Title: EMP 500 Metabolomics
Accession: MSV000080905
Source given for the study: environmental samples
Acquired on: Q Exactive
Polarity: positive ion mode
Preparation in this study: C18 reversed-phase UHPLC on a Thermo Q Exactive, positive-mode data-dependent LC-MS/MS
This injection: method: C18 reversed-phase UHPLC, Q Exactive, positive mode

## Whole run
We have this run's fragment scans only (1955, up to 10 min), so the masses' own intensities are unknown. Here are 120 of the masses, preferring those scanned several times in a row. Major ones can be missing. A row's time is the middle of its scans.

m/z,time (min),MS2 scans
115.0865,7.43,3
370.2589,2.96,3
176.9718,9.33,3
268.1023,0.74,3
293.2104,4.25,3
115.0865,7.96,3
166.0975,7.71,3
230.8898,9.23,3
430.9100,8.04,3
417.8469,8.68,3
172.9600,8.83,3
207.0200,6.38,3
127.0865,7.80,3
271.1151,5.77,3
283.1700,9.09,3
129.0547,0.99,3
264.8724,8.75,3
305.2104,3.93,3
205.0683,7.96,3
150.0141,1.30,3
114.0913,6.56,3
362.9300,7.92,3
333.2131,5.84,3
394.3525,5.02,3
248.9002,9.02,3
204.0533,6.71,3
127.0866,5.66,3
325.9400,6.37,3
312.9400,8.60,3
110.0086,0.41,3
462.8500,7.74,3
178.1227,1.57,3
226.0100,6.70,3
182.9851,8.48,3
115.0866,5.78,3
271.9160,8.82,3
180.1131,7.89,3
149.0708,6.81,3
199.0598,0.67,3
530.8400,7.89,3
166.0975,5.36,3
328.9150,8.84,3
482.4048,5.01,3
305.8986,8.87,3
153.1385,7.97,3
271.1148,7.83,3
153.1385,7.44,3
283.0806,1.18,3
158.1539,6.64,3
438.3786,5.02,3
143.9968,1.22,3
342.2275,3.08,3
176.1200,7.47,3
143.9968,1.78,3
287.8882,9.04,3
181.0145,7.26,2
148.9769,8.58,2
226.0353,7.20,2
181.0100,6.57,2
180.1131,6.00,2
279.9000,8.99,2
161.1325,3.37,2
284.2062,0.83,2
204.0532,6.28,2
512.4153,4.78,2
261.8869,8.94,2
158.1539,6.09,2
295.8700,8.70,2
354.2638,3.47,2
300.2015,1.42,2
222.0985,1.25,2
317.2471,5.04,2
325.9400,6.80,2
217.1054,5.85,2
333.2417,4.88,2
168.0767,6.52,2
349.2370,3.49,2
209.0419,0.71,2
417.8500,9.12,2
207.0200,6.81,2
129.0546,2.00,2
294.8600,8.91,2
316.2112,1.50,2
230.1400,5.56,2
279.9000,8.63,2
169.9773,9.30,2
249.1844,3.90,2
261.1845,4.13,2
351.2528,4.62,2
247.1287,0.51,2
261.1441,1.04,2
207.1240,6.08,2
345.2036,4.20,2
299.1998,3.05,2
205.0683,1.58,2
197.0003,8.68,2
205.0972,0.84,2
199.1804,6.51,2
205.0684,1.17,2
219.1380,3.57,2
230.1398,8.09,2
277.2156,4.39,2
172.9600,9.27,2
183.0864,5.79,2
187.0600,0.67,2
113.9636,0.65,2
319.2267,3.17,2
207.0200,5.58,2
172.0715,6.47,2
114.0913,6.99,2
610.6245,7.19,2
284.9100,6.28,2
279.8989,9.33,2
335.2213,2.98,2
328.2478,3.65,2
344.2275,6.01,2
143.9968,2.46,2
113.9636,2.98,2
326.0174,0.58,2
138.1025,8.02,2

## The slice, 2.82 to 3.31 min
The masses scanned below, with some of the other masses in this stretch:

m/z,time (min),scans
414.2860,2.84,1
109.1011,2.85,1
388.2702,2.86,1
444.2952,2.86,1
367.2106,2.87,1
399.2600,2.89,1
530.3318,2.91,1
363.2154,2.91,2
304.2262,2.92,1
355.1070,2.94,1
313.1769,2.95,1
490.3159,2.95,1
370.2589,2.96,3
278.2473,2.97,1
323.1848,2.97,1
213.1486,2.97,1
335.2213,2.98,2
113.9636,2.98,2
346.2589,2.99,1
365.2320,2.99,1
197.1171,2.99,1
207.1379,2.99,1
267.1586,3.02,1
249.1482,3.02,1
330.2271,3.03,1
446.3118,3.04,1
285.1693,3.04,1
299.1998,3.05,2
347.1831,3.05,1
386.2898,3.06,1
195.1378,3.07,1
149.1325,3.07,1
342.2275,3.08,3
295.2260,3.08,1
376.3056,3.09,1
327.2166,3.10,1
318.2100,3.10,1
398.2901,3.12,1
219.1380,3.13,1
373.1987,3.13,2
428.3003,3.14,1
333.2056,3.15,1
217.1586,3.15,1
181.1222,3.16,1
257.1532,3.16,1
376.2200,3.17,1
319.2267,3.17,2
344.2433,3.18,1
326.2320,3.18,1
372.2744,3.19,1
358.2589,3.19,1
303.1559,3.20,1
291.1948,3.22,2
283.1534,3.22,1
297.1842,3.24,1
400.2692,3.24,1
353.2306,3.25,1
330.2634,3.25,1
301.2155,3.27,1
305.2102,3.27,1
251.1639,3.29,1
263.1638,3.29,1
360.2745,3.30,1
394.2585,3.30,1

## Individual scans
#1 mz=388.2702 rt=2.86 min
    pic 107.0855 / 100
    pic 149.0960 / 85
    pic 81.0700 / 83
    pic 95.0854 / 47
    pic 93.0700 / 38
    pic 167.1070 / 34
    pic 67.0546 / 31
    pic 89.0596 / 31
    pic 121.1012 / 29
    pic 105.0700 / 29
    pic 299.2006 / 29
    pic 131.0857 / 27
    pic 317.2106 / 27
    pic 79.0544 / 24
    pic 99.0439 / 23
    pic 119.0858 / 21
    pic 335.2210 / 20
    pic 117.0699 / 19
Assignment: Tentative composition C20H38NO6+. This ion alone may not settle the call. Confidence 0.61.
Peak assignments:
335.2210 C20H31O4+ loss of 2 H2O + NH3
317.2106 C20H29O3+
299.2006 C20H27O2+
167.1070 C10H15O2+
149.0960 C10H13O+
131.0857 C10H11+
121.1012 C9H13+
119.0858 C9H11+
117.0699 C9H9+
107.0855 C8H11+
105.0700 C8H9+
99.0439 C5H7O2+
95.0854 C7H11+
93.0700 C7H9+
89.0596 C4H9O2+
81.0700 C6H9+
79.0544 C6H7+
67.0546 C5H7+

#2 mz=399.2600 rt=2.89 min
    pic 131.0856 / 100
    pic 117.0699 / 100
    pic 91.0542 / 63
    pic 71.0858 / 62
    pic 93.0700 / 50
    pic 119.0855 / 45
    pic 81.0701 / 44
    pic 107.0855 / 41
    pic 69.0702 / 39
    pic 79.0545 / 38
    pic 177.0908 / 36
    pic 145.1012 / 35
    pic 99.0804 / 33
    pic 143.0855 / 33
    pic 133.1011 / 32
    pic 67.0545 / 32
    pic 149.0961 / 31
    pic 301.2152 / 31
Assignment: The ion is C19H35N4O5+. This ion alone may not settle the call. Confidence 0.97.
Peak assignments:
301.2152 C18H27N3O+•
177.0908 C11H13O2+
149.0961 C10H13O+
145.1012 C11H13+
143.0855 C11H11+
133.1011 C10H13+
131.0856 C10H11+
119.0855 C9H11+
117.0699 C9H9+
107.0855 C8H11+
99.0804 C6H11O+
93.0700 C7H9+
91.0542 C7H7+
81.0701 C6H9+
79.0545 C6H7+
71.0858 C5H11+
69.0702 C5H9+
67.0545 C5H7+

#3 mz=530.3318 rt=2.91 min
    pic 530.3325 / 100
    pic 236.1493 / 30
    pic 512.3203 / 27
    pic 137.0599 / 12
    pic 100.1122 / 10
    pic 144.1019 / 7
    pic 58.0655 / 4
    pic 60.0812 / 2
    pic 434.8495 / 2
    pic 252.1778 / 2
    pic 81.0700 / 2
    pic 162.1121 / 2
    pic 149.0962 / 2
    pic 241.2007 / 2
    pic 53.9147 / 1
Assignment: Tentative composition C27H48NO9+. This ion alone may not settle the call. Confidence 0.62.
Peak assignments:
530.3325 C27H48NO9+ (precursor)
512.3203 C27H46NO8+ loss of H2O
236.1493 C10H22NO5+
162.1121 C7H16NO3+
149.0962 C10H13O+
144.1019 C7H14NO2+
137.0599 C8H9O2+
100.1122 C6H14N+
81.0700 C6H9+
60.0812 C3H10N+
58.0655 C3H8N+

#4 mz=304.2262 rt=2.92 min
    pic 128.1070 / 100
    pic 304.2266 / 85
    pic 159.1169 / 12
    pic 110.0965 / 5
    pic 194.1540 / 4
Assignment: The ion is C19H30NO2+. Confidence 0.94.
Peak assignments:
304.2266 C19H30NO2+ (precursor)
194.1540 C12H20NO+
159.1169 C12H15+
128.1070 C7H14NO+
110.0965 C7H12N+

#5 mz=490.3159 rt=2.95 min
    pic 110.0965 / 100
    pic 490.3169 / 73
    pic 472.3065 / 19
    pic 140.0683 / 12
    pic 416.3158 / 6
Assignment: The ion is C28H44NO6+. Confidence 1.00.
Structure candidates for C28H43NO6 [M+H]+, most likely first:
Borrelidin, CC1CC(C)CC(C)C(O)C(C#N)=CC=CCC(C2CCCC2C(=O)O)OC(=O)CC(O)C(C)C1 (0.14)
not listed (0.86)
Peak assignments:
490.3169 C28H44NO6+ (precursor)
472.3065 C28H42NO5+ loss of H2O
416.3158 C26H42NO3+ loss of C2H2O3
110.0965 C7H12N+

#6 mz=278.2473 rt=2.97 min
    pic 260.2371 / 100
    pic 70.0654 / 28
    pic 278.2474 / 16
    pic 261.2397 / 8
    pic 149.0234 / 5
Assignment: C18H32NO+; most likely C18H31NO as [M+H]+. No structure assigned. Confidence 0.93.
Structure candidates for C18H31NO [M+H]+, most likely first:
Lepadin B, CCCCC=CC=CC1CCCC2NC(C)C(O)CC12 (0.21)
CC(C=C1CN2CCCC2C(C)(O)C1)C1CCCCC1 (0.07)
CCC=CC1C=CC2CCCC2C1CCC(O)C(C)N (0.07)
not listed (0.65)
Peak assignments:
278.2474 C18H32NO+ (precursor)
260.2371 C18H30N+ loss of H2O
70.0654 C4H8N+

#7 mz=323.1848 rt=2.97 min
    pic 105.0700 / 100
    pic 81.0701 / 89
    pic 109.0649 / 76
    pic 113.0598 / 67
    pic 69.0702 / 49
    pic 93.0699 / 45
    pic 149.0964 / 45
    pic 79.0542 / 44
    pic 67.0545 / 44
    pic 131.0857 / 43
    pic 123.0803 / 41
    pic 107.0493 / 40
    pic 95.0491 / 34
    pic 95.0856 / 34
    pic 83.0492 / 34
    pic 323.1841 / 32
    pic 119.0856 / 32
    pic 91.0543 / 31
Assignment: The ion is C18H27O5+. Confidence 0.93.
Peak assignments:
323.1841 C18H27O5+ (precursor)
149.0964 C10H13O+
131.0857 C10H11+
123.0803 C8H11O+
119.0856 C9H11+
113.0598 C6H9O2+
109.0649 C7H9O+
107.0493 C7H7O+
105.0700 C8H9+
95.0856 C7H11+
95.0491 C6H7O+
93.0699 C7H9+
91.0543 C7H7+
83.0492 C5H7O+
81.0701 C6H9+
79.0542 C6H7+
69.0702 C5H9+
67.0545 C5H7+

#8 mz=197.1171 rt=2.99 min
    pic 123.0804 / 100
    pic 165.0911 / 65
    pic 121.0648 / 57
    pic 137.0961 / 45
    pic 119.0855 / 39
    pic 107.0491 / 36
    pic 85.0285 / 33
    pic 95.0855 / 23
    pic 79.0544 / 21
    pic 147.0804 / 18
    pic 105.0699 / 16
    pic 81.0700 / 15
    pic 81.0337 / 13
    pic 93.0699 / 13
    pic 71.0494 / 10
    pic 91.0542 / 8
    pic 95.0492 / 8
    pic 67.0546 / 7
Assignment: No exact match. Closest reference: Methyl jasmonate, CCC=CCC1C(=O)CCC1CC(=O)OC ([M+H]+ 225.1485), shifted by -28.0313 (-C2H4). So [M+H]+ of C11H16O3. Treat the relationship as a lead only.
Peak assignments:
165.0911 C10H13O2+ loss of CH4O
147.0804 C10H11O+
137.0961 C9H13O+ loss of C2H4O2
123.0804 C8H11O+ loss of C3H6O2
121.0648 C8H9O+ loss of C3H8O2
119.0855 C9H11+ loss of C2H6O3
105.0699 C8H9+ loss of C3H8O3
95.0855 C7H11+
95.0492 C6H7O+
93.0699 C7H9+
91.0542 C7H7+
81.0700 C6H9+
81.0337 C5H5O+
79.0544 C6H7+
67.0546 C5H7+

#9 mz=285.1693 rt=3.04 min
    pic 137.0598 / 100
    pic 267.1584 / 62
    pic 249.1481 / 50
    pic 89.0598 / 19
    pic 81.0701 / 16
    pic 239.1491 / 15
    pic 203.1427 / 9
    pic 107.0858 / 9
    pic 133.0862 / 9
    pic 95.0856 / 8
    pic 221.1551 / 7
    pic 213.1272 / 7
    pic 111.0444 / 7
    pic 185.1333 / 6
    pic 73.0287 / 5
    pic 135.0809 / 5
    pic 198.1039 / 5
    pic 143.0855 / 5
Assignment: C15H25O5+; most likely C15H24O5 as [M+H]+. No structure assigned. Confidence 0.95.
Structure candidates for C15H24O5 [M+H]+, most likely first:
Dayaolingzhilactone A, CC1=C(C)C(O)(CCCCCCCCC(=O)O)OC1=O (0.41)
11-(2-hydroxy-5-oxo-2H-furan-3-yl)undecanoic acid, O=C(O)CCCCCCCCCCC1=CC(=O)OC1O (0.03)
not listed (0.56)
Peak assignments:
267.1584 C15H23O4+ loss of H2O
249.1481 C15H21O3+ loss of 2 H2O
213.1272 C15H17O+
203.1427 C14H19O+
185.1333 C14H17+
143.0855 C11H11+
137.0598 C8H9O2+
135.0809 C9H11O+
133.0862 C6H13O3+
111.0444 C6H7O2+
107.0858 C8H11+
95.0856 C7H11+
89.0598 C4H9O2+
81.0701 C6H9+
73.0287 C3H5O2+

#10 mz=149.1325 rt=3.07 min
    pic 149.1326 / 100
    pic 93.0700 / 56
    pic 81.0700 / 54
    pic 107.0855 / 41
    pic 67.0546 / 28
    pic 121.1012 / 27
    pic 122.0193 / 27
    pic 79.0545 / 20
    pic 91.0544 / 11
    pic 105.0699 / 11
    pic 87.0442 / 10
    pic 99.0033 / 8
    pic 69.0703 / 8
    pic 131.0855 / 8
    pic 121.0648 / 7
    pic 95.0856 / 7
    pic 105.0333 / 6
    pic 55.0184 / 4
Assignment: The ion is C11H17+. Confidence 1.00.
Peak assignments:
149.1326 C11H17+ (precursor)
121.1012 C9H13+ loss of C2H4
107.0855 C8H11+ loss of C3H6
105.0699 C8H9+ loss of C3H8
95.0856 C7H11+ loss of C4H6
93.0700 C7H9+ loss of C4H8
91.0544 C7H7+ loss of C4H10
81.0700 C6H9+ loss of C5H8
79.0545 C6H7+ loss of C5H10
69.0703 C5H9+ loss of C6H8
67.0546 C5H7+ loss of C6H10

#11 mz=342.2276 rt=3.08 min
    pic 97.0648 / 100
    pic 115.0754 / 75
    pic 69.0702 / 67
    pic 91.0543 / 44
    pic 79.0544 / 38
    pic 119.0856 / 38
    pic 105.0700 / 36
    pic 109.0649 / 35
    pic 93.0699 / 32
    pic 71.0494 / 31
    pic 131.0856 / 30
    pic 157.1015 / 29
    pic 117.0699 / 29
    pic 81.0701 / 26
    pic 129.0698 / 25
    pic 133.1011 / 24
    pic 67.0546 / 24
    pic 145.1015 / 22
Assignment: C18H32NO5+; most likely C18H28O5 as [M+NH4]+. No structure assigned. Confidence 0.99.
Peak assignments:
157.1015 C12H13+
145.1015 C11H13+
133.1011 C10H13+
131.0856 C10H11+
129.0698 C10H9+
119.0856 C9H11+
117.0699 C9H9+
115.0754 C6H11O2+
109.0649 C7H9O+
105.0700 C8H9+
97.0648 C6H9O+
93.0699 C7H9+
91.0543 C7H7+
81.0701 C6H9+
79.0544 C6H7+
71.0494 C4H7O+
69.0702 C5H9+
67.0546 C5H7+

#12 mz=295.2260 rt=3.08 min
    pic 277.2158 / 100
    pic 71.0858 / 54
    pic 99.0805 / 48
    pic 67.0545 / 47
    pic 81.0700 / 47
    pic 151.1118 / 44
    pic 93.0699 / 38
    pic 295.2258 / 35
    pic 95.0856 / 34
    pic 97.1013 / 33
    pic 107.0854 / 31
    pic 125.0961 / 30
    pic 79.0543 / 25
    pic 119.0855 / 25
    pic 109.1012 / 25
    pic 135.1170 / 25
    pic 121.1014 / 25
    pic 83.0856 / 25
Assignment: The ion is C18H31O3+. Confidence 1.00.
Peak assignments:
295.2258 C18H31O3+ (precursor)
277.2158 C18H29O2+ loss of H2O
151.1118 C10H15O+
135.1170 C10H15+
125.0961 C8H13O+
121.1014 C9H13+
119.0855 C9H11+
109.1012 C8H13+
107.0854 C8H11+
99.0805 C6H11O+
97.1013 C7H13+
95.0856 C7H11+
93.0699 C7H9+
83.0856 C6H11+
81.0700 C6H9+
79.0543 C6H7+
71.0858 C5H11+
67.0545 C5H7+

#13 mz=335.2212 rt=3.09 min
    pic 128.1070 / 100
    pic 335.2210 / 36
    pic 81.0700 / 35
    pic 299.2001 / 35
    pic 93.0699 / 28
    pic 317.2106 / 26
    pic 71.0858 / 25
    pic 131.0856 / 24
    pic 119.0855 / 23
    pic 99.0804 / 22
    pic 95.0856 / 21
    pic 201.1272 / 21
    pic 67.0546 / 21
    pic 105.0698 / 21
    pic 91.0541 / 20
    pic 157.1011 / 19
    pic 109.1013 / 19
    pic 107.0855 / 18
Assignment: The ion is C20H31O4+. Confidence 1.00.
Peak assignments:
335.2210 C20H31O4+ (precursor)
317.2106 C20H29O3+ loss of H2O
299.2001 C20H27O2+ loss of 2 H2O
201.1272 C14H17O+
157.1011 C12H13+
131.0856 C10H11+
119.0855 C9H11+
109.1013 C8H13+
107.0855 C8H11+
105.0698 C8H9+
99.0804 C6H11O+
95.0856 C7H11+
93.0699 C7H9+
91.0541 C7H7+
81.0700 C6H9+
71.0858 C5H11+
67.0546 C5H7+

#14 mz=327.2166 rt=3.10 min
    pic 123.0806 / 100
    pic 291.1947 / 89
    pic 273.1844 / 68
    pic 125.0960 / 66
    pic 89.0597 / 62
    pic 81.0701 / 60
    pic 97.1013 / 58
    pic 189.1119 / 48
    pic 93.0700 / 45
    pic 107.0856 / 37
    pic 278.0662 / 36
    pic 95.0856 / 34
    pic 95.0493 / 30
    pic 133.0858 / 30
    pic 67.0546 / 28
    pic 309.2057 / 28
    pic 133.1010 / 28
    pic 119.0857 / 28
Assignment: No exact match. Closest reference: FA 18:2;O3 ([M+H-2H2O]+ 293.2111), shifted by +34.0055 (+H2O2). Ion formula C18H31O5+. The link is tentative.
Peak assignments:
309.2057 C18H29O4+ loss of H2O
291.1947 C18H27O3+ loss of 2 H2O
273.1844 C18H25O2+ loss of 3 H2O
189.1119 C9H17O4+
133.1010 C10H13+
125.0960 C8H13O+
123.0806 C8H11O+
119.0857 C9H11+
107.0856 C8H11+
97.1013 C7H13+
95.0856 C7H11+
95.0493 C6H7O+
93.0700 C7H9+
81.0701 C6H9+
67.0546 C5H7+

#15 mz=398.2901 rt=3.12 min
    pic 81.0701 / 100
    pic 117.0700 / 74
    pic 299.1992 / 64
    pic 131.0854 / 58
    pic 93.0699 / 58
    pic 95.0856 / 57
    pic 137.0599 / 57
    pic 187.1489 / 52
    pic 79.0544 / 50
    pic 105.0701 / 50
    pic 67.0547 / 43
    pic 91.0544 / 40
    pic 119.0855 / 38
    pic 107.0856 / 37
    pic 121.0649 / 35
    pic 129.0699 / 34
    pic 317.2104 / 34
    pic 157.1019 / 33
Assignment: The ion is C22H40NO5+. Confidence 1.00.
Peak assignments:
317.2104 C20H29O3+
299.1992 C20H27O2+
187.1489 C14H19+
157.1019 C12H13+
137.0599 C8H9O2+
131.0854 C10H11+
129.0699 C10H9+
121.0649 C8H9O+
119.0855 C9H11+
117.0700 C9H9+
107.0856 C8H11+
105.0701 C8H9+
95.0856 C7H11+
93.0699 C7H9+
91.0544 C7H7+
81.0701 C6H9+
79.0544 C6H7+
67.0547 C5H7+

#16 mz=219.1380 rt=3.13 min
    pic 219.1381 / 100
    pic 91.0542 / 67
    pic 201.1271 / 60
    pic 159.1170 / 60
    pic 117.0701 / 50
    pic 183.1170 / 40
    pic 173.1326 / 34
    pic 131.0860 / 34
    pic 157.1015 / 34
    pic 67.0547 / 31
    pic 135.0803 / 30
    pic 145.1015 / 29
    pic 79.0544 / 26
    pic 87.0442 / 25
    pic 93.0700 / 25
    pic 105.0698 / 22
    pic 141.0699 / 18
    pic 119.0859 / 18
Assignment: The ion is C14H19O2+. Confidence 1.00.
Peak assignments:
219.1381 C14H19O2+ (precursor)
201.1271 C14H17O+ loss of H2O
183.1170 C14H15+ loss of 2 H2O
173.1326 C13H17+ loss of CH2O2
159.1170 C12H15+ loss of C2H4O2
157.1015 C12H13+ loss of C2H6O2
145.1015 C11H13+ loss of C3H6O2
141.0699 C11H9+
135.0803 C9H11O+ loss of C5H8O
131.0860 C10H11+ loss of C4H8O2
119.0859 C9H11+
117.0701 C9H9+
105.0698 C8H9+
93.0700 C7H9+
91.0542 C7H7+
87.0442 C4H7O2+
79.0544 C6H7+
67.0547 C5H7+

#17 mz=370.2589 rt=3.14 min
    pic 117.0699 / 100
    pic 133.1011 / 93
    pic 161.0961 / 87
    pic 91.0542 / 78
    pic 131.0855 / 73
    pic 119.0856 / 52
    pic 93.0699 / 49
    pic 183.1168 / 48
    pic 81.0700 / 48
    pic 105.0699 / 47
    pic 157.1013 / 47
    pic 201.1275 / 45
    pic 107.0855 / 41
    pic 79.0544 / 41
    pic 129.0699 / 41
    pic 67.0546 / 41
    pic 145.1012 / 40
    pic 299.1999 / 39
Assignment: The ion is C20H36NO5+. Confidence 1.00.
Peak assignments:
299.1999 C20H27O2+
201.1275 C14H17O+
183.1168 C14H15+
161.0961 C11H13O+
157.1013 C12H13+
145.1012 C11H13+
133.1011 C10H13+
131.0855 C10H11+
129.0699 C10H9+
119.0856 C9H11+
117.0699 C9H9+
107.0855 C8H11+
105.0699 C8H9+
93.0699 C7H9+
91.0542 C7H7+
81.0700 C6H9+
79.0544 C6H7+
67.0546 C5H7+

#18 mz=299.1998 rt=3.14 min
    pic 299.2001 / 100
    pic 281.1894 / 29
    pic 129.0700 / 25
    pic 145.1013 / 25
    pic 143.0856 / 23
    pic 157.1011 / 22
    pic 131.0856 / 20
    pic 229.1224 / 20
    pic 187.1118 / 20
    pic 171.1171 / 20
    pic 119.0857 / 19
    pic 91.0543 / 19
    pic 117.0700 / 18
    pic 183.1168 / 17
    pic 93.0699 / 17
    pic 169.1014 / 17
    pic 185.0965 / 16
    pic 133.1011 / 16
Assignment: The ion is C20H27O2+. Confidence 1.00.
Peak assignments:
299.2001 C20H27O2+ (precursor)
281.1894 C20H25O+ loss of H2O
229.1224 C15H17O2+ loss of C5H10
187.1118 C13H15O+
185.0965 C13H13O+
183.1168 C14H15+
171.1171 C13H15+
169.1014 C13H13+
157.1011 C12H13+
145.1013 C11H13+
143.0856 C11H11+
133.1011 C10H13+
131.0856 C10H11+
129.0700 C10H9+
119.0857 C9H11+
117.0700 C9H9+
93.0699 C7H9+
91.0543 C7H7+

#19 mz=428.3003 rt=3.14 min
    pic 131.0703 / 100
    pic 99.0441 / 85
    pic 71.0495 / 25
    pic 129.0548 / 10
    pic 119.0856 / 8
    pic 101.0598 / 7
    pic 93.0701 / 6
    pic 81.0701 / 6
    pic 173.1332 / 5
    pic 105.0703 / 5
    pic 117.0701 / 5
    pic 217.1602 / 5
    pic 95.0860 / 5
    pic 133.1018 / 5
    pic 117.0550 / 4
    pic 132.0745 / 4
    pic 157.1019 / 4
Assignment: C23H42NO6+; most likely C23H38O6 as [M+NH4]+. No structure assigned. Confidence 0.91.
Peak assignments:
173.1332 C13H17+
157.1019 C12H13+
133.1018 C10H13+
131.0703 C6H11O3+
129.0548 C6H9O3+
119.0856 C9H11+
117.0701 C9H9+
117.0550 C5H9O3+
105.0703 C8H9+
101.0598 C5H9O2+
99.0441 C5H7O2+
95.0860 C7H11+
93.0701 C7H9+
81.0701 C6H9+
71.0495 C4H7O+

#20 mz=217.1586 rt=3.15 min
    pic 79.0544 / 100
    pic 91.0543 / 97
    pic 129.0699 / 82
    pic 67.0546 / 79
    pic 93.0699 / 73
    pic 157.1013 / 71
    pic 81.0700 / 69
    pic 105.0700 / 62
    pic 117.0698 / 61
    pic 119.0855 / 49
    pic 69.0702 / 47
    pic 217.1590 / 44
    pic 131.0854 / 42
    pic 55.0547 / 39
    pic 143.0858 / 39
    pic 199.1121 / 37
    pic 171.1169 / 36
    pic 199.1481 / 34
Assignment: The ion is C15H21O+. Confidence 1.00.
Peak assignments:
217.1590 C15H21O+ (precursor)
199.1481 C15H19+ loss of H2O
171.1169 C13H15+ loss of C2H6O
157.1013 C12H13+ loss of C3H8O
143.0858 C11H11+ loss of C4H10O
131.0854 C10H11+ loss of C5H10O
129.0699 C10H9+ loss of C5H12O
119.0855 C9H11+ loss of C6H10O
117.0698 C9H9+
105.0700 C8H9+
93.0699 C7H9+
91.0543 C7H7+
81.0700 C6H9+
79.0544 C6H7+
69.0702 C5H9+
67.0546 C5H7+
55.0547 C4H7+

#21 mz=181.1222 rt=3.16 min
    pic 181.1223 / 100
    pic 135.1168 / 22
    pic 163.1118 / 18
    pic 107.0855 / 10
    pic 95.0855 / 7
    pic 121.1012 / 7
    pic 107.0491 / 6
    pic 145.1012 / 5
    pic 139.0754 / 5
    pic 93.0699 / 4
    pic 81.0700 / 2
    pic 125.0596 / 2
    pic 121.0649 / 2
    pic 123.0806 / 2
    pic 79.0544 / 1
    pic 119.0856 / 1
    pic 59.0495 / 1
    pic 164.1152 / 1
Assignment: Level 2: Dihydroactinidiolide | C11H16O2 | [M+H]+ | CC1(C)CCCC2(C)OC(=O)C=C12.
Peak assignments:
181.1223 C11H17O2+ (precursor)
163.1118 C11H15O+ loss of H2O
145.1012 C11H13+ loss of 2 H2O
139.0754 C8H11O2+ loss of C3H6
135.1168 C10H15+ loss of CH2O2
125.0596 C7H9O2+ loss of C4H8
123.0806 C8H11O+ loss of C3H6O
121.1012 C9H13+ loss of C2H4O2
121.0649 C8H9O+ loss of C3H8O
119.0856 C9H11+ loss of C2H6O2
107.0855 C8H11+ loss of C3H6O2
107.0491 C7H7O+ loss of C4H10O
95.0855 C7H11+ loss of C4H6O2
93.0699 C7H9+ loss of C4H8O2
81.0700 C6H9+
79.0544 C6H7+
59.0495 C3H7O+

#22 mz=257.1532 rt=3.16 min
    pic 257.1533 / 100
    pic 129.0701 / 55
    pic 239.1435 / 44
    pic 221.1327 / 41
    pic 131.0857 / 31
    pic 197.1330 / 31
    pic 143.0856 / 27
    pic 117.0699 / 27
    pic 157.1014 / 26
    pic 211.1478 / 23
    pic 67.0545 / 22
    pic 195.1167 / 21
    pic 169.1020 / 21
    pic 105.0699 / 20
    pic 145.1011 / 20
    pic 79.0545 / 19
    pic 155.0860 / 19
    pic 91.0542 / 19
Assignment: The ion is C17H21O2+. Confidence 0.99.
Peak assignments:
257.1533 C17H21O2+ (precursor)
239.1435 C17H19O+ loss of H2O
221.1327 C17H17+ loss of 2 H2O
211.1478 C16H19+ loss of CH2O2
197.1330 C15H17+ loss of C2H4O2
195.1167 C15H15+ loss of C2H6O2
169.1020 C13H13+ loss of C4H8O2
157.1014 C12H13+
155.0860 C12H11+
145.1011 C11H13+
143.0856 C11H11+
131.0857 C10H11+
129.0701 C10H9+
117.0699 C9H9+
105.0699 C8H9+
91.0542 C7H7+
79.0545 C6H7+
67.0545 C5H7+

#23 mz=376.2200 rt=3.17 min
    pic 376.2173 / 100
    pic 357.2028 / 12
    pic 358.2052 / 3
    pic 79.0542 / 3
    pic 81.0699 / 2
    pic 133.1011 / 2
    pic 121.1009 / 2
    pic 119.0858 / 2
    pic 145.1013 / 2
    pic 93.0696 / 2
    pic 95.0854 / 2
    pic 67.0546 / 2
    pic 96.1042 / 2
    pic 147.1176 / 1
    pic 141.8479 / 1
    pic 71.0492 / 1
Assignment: Tentative composition C22H31O5+. What was isolated is the M+1 isotope of that ion. Confidence 0.61.

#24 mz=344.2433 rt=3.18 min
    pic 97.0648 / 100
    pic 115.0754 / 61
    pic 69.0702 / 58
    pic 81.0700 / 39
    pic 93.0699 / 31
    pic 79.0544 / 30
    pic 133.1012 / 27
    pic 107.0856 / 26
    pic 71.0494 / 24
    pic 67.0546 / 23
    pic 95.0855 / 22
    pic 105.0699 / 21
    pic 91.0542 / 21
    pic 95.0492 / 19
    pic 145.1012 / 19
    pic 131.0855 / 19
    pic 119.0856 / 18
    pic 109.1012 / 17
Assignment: C18H34NO5+; most likely C18H30O5 as [M+NH4]+. No structure assigned. Confidence 0.96.
Peak assignments:
145.1012 C11H13+
133.1012 C10H13+
131.0855 C10H11+
119.0856 C9H11+
115.0754 C6H11O2+
109.1012 C8H13+
107.0856 C8H11+
105.0699 C8H9+
97.0648 C6H9O+
95.0855 C7H11+
95.0492 C6H7O+
93.0699 C7H9+
91.0542 C7H7+
81.0700 C6H9+
79.0544 C6H7+
71.0494 C4H7O+
69.0702 C5H9+
67.0546 C5H7+

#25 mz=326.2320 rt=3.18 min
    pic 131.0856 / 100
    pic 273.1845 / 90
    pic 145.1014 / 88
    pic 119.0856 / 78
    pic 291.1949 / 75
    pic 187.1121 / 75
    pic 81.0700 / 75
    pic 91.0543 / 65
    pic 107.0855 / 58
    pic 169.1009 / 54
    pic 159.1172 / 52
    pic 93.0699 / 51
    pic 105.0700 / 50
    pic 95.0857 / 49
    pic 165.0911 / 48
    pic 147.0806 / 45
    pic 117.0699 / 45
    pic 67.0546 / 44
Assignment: The ion is C18H32NO4+. Confidence 1.00.
Peak assignments:
291.1949 C18H27O3+ loss of H2O + NH3
273.1845 C18H25O2+ loss of 2 H2O + NH3
169.1009 C13H13+
165.0911 C10H13O2+
159.1172 C12H15+
147.0806 C10H11O+
145.1014 C11H13+
131.0856 C10H11+
119.0856 C9H11+
117.0699 C9H9+
107.0855 C8H11+
105.0700 C8H9+
95.0857 C7H11+
93.0699 C7H9+
91.0543 C7H7+
81.0700 C6H9+
67.0546 C5H7+

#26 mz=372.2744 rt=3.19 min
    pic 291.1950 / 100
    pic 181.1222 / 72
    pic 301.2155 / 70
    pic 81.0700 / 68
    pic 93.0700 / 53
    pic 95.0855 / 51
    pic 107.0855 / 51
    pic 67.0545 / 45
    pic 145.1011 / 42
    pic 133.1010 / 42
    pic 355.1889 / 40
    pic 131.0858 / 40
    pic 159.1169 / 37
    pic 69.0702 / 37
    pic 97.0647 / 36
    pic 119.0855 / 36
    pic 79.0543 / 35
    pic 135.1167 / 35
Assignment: C20H38NO5+; most likely C20H34O5 as [M+NH4]+. No structure assigned. Confidence 0.98.
Peak assignments:
301.2155 C20H29O2+
291.1950 C18H27O3+
181.1222 C11H17O2+
159.1169 C12H15+
145.1011 C11H13+
135.1167 C10H15+
133.1010 C10H13+
131.0858 C10H11+
119.0855 C9H11+
107.0855 C8H11+
97.0647 C6H9O+
95.0855 C7H11+
93.0700 C7H9+
81.0700 C6H9+
79.0543 C6H7+
69.0702 C5H9+
67.0545 C5H7+

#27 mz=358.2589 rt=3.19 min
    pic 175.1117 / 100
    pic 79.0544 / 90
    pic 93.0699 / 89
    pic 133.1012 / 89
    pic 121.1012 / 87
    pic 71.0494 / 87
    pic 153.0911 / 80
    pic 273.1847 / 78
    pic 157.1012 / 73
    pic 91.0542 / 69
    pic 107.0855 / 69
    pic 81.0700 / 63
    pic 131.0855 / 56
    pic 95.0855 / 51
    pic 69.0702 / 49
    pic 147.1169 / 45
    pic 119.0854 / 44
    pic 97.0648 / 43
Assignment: C19H36NO5+; most likely C19H32O5 as [M+NH4]+. No structure assigned. Confidence 0.98.
Peak assignments:
273.1847 C18H25O2+
175.1117 C12H15O+
157.1012 C12H13+
153.0911 C9H13O2+
147.1169 C11H15+
133.1012 C10H13+
131.0855 C10H11+
121.1012 C9H13+
119.0854 C9H11+
107.0855 C8H11+
97.0648 C6H9O+
95.0855 C7H11+
93.0699 C7H9+
91.0542 C7H7+
81.0700 C6H9+
79.0544 C6H7+
71.0494 C4H7O+
69.0702 C5H9+

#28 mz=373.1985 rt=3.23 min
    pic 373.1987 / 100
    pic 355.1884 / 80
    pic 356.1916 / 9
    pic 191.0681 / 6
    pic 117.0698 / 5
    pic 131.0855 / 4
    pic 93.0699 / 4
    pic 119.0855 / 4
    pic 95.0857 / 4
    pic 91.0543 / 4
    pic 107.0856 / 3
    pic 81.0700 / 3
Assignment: C20H30NaO5+; most likely C20H30O5 as [M+Na]+. No structure assigned. Confidence 0.97.
Peak assignments:
373.1987 C20H30NaO5+ (precursor)
355.1884 C20H28NaO4+ loss of H2O
191.0681 C9H12NaO3+
131.0855 C10H11+
119.0855 C9H11+
117.0698 C9H9+
107.0856 C8H11+
95.0857 C7H11+
93.0699 C7H9+
91.0543 C7H7+
81.0700 C6H9+

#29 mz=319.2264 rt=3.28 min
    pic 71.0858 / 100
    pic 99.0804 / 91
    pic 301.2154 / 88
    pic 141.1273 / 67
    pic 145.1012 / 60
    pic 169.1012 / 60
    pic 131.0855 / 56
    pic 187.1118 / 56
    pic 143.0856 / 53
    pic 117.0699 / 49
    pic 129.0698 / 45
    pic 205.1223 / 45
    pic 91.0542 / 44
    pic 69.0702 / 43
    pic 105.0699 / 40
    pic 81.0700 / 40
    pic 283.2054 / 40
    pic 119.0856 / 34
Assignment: Appears at about the same time as scan 26, and the two masses fit one molecule, C20H34O5, as [M+NH4]+ there and [M+H-2H2O]+ here. That would make the ion C20H31O3+.
Peak assignments:
301.2154 C20H29O2+ loss of H2O
283.2054 C20H27O+ loss of 2 H2O
205.1223 C13H17O2+
187.1118 C13H15O+
169.1012 C13H13+
145.1012 C11H13+
143.0856 C11H11+
141.1273 C9H17O+
131.0855 C10H11+
129.0698 C10H9+
119.0856 C9H11+
117.0699 C9H9+
105.0699 C8H9+
99.0804 C6H11O+
91.0542 C7H7+
81.0700 C6H9+
71.0858 C5H11+
69.0702 C5H9+

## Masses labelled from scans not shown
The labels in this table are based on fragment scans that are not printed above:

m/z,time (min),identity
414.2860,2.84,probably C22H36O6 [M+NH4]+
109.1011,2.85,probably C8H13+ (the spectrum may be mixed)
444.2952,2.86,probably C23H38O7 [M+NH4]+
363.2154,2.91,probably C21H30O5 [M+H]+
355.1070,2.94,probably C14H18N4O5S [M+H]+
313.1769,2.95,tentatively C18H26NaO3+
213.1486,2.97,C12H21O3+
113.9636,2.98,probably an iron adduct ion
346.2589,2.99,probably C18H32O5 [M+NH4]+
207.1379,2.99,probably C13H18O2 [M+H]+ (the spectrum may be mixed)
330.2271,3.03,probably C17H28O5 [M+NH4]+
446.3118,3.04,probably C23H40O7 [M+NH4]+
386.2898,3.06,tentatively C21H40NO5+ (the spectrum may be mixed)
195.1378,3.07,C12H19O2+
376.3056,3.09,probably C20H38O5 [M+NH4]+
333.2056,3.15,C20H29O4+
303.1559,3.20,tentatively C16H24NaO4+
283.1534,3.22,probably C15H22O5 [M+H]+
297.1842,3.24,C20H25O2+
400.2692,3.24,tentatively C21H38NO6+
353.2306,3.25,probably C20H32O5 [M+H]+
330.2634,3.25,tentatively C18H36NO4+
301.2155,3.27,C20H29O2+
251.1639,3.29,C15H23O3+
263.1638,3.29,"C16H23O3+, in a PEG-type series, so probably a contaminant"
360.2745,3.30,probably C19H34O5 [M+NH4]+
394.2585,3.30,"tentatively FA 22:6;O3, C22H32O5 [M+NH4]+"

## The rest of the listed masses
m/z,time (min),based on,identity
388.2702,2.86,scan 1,tentatively C20H38NO6+
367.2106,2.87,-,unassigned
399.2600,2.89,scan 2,probably C19H35N4O5+
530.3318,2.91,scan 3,tentatively C27H48NO9+
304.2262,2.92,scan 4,C19H30NO2+
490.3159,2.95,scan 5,C28H44NO6+
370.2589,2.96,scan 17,C20H36NO5+
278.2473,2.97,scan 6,probably C18H31NO [M+H]+
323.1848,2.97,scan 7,C18H27O5+
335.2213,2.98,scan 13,C20H31O4+
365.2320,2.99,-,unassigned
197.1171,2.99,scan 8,probably C11H16O3 [M+H]+
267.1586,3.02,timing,probably [M+H-H2O]+ of the molecule that gives 285.1693 (C15H24O5)
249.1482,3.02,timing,probably [M+H-2H2O]+ of the molecule that gives 285.1693 (C15H24O5)
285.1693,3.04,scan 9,probably C15H24O5 [M+H]+
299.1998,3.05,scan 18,C20H27O2+
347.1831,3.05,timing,probably [M+Na]+ of the molecule that gives 342.2275 (C18H28O5)
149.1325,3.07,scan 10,C11H17+
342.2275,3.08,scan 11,probably C18H28O5 [M+NH4]+
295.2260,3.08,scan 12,C18H31O3+
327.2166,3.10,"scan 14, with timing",probably [M+H]+ of the molecule that gives 344.2433 (C18H30O5)
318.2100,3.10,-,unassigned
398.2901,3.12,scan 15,C22H40NO5+
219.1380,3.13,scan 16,"C14H19O2+, in a PEG-type series, so probably a contaminant"
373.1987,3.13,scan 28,probably C20H30O5 [M+Na]+
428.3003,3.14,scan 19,probably C23H38O6 [M+NH4]+
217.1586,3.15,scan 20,C15H21O+
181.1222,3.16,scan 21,"putatively Dihydroactinidiolide, C11H16O2 [M+H]+"
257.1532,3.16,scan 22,C17H21O2+
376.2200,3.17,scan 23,perhaps an isotope peak of C22H31O5+
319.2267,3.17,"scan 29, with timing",probably [M+H-2H2O]+ of the molecule that gives 372.2744 (C20H34O5)
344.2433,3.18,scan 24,probably C18H30O5 [M+NH4]+
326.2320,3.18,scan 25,C18H32NO4+
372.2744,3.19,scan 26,probably C20H34O5 [M+NH4]+
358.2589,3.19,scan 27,probably C19H32O5 [M+NH4]+
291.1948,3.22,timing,probably [M+H-2H2O]+ of the molecule that gives 344.2433 (C18H30O5)
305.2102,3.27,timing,probably [M+H-2H2O]+ of the molecule that gives 358.2589 (C19H32O5)

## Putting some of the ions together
- At 3.04 min, 3 masses probably come from one molecule, C15H24O5: 285.1693 [M+H]+, 267.1586 [M+H-H2O]+ and 249.1482 [M+H-2H2O]+.
- At 3.08 min, 2 masses probably come from one molecule, C18H28O5: 342.2275 [M+NH4]+ and 347.1831 [M+Na]+.
- At 3.18 min, 3 masses probably come from one molecule, C18H30O5: 344.2433 [M+NH4]+, 327.2166 [M+H]+ and 291.1948 [M+H-2H2O]+.
- At 3.19 min, 2 masses probably come from one molecule, C20H34O5: 372.2744 [M+NH4]+ and 319.2267 [M+H-2H2O]+.
- At 3.19 min, 2 masses probably come from one molecule, C19H32O5: 358.2589 [M+NH4]+ and 305.2102 [M+H-2H2O]+.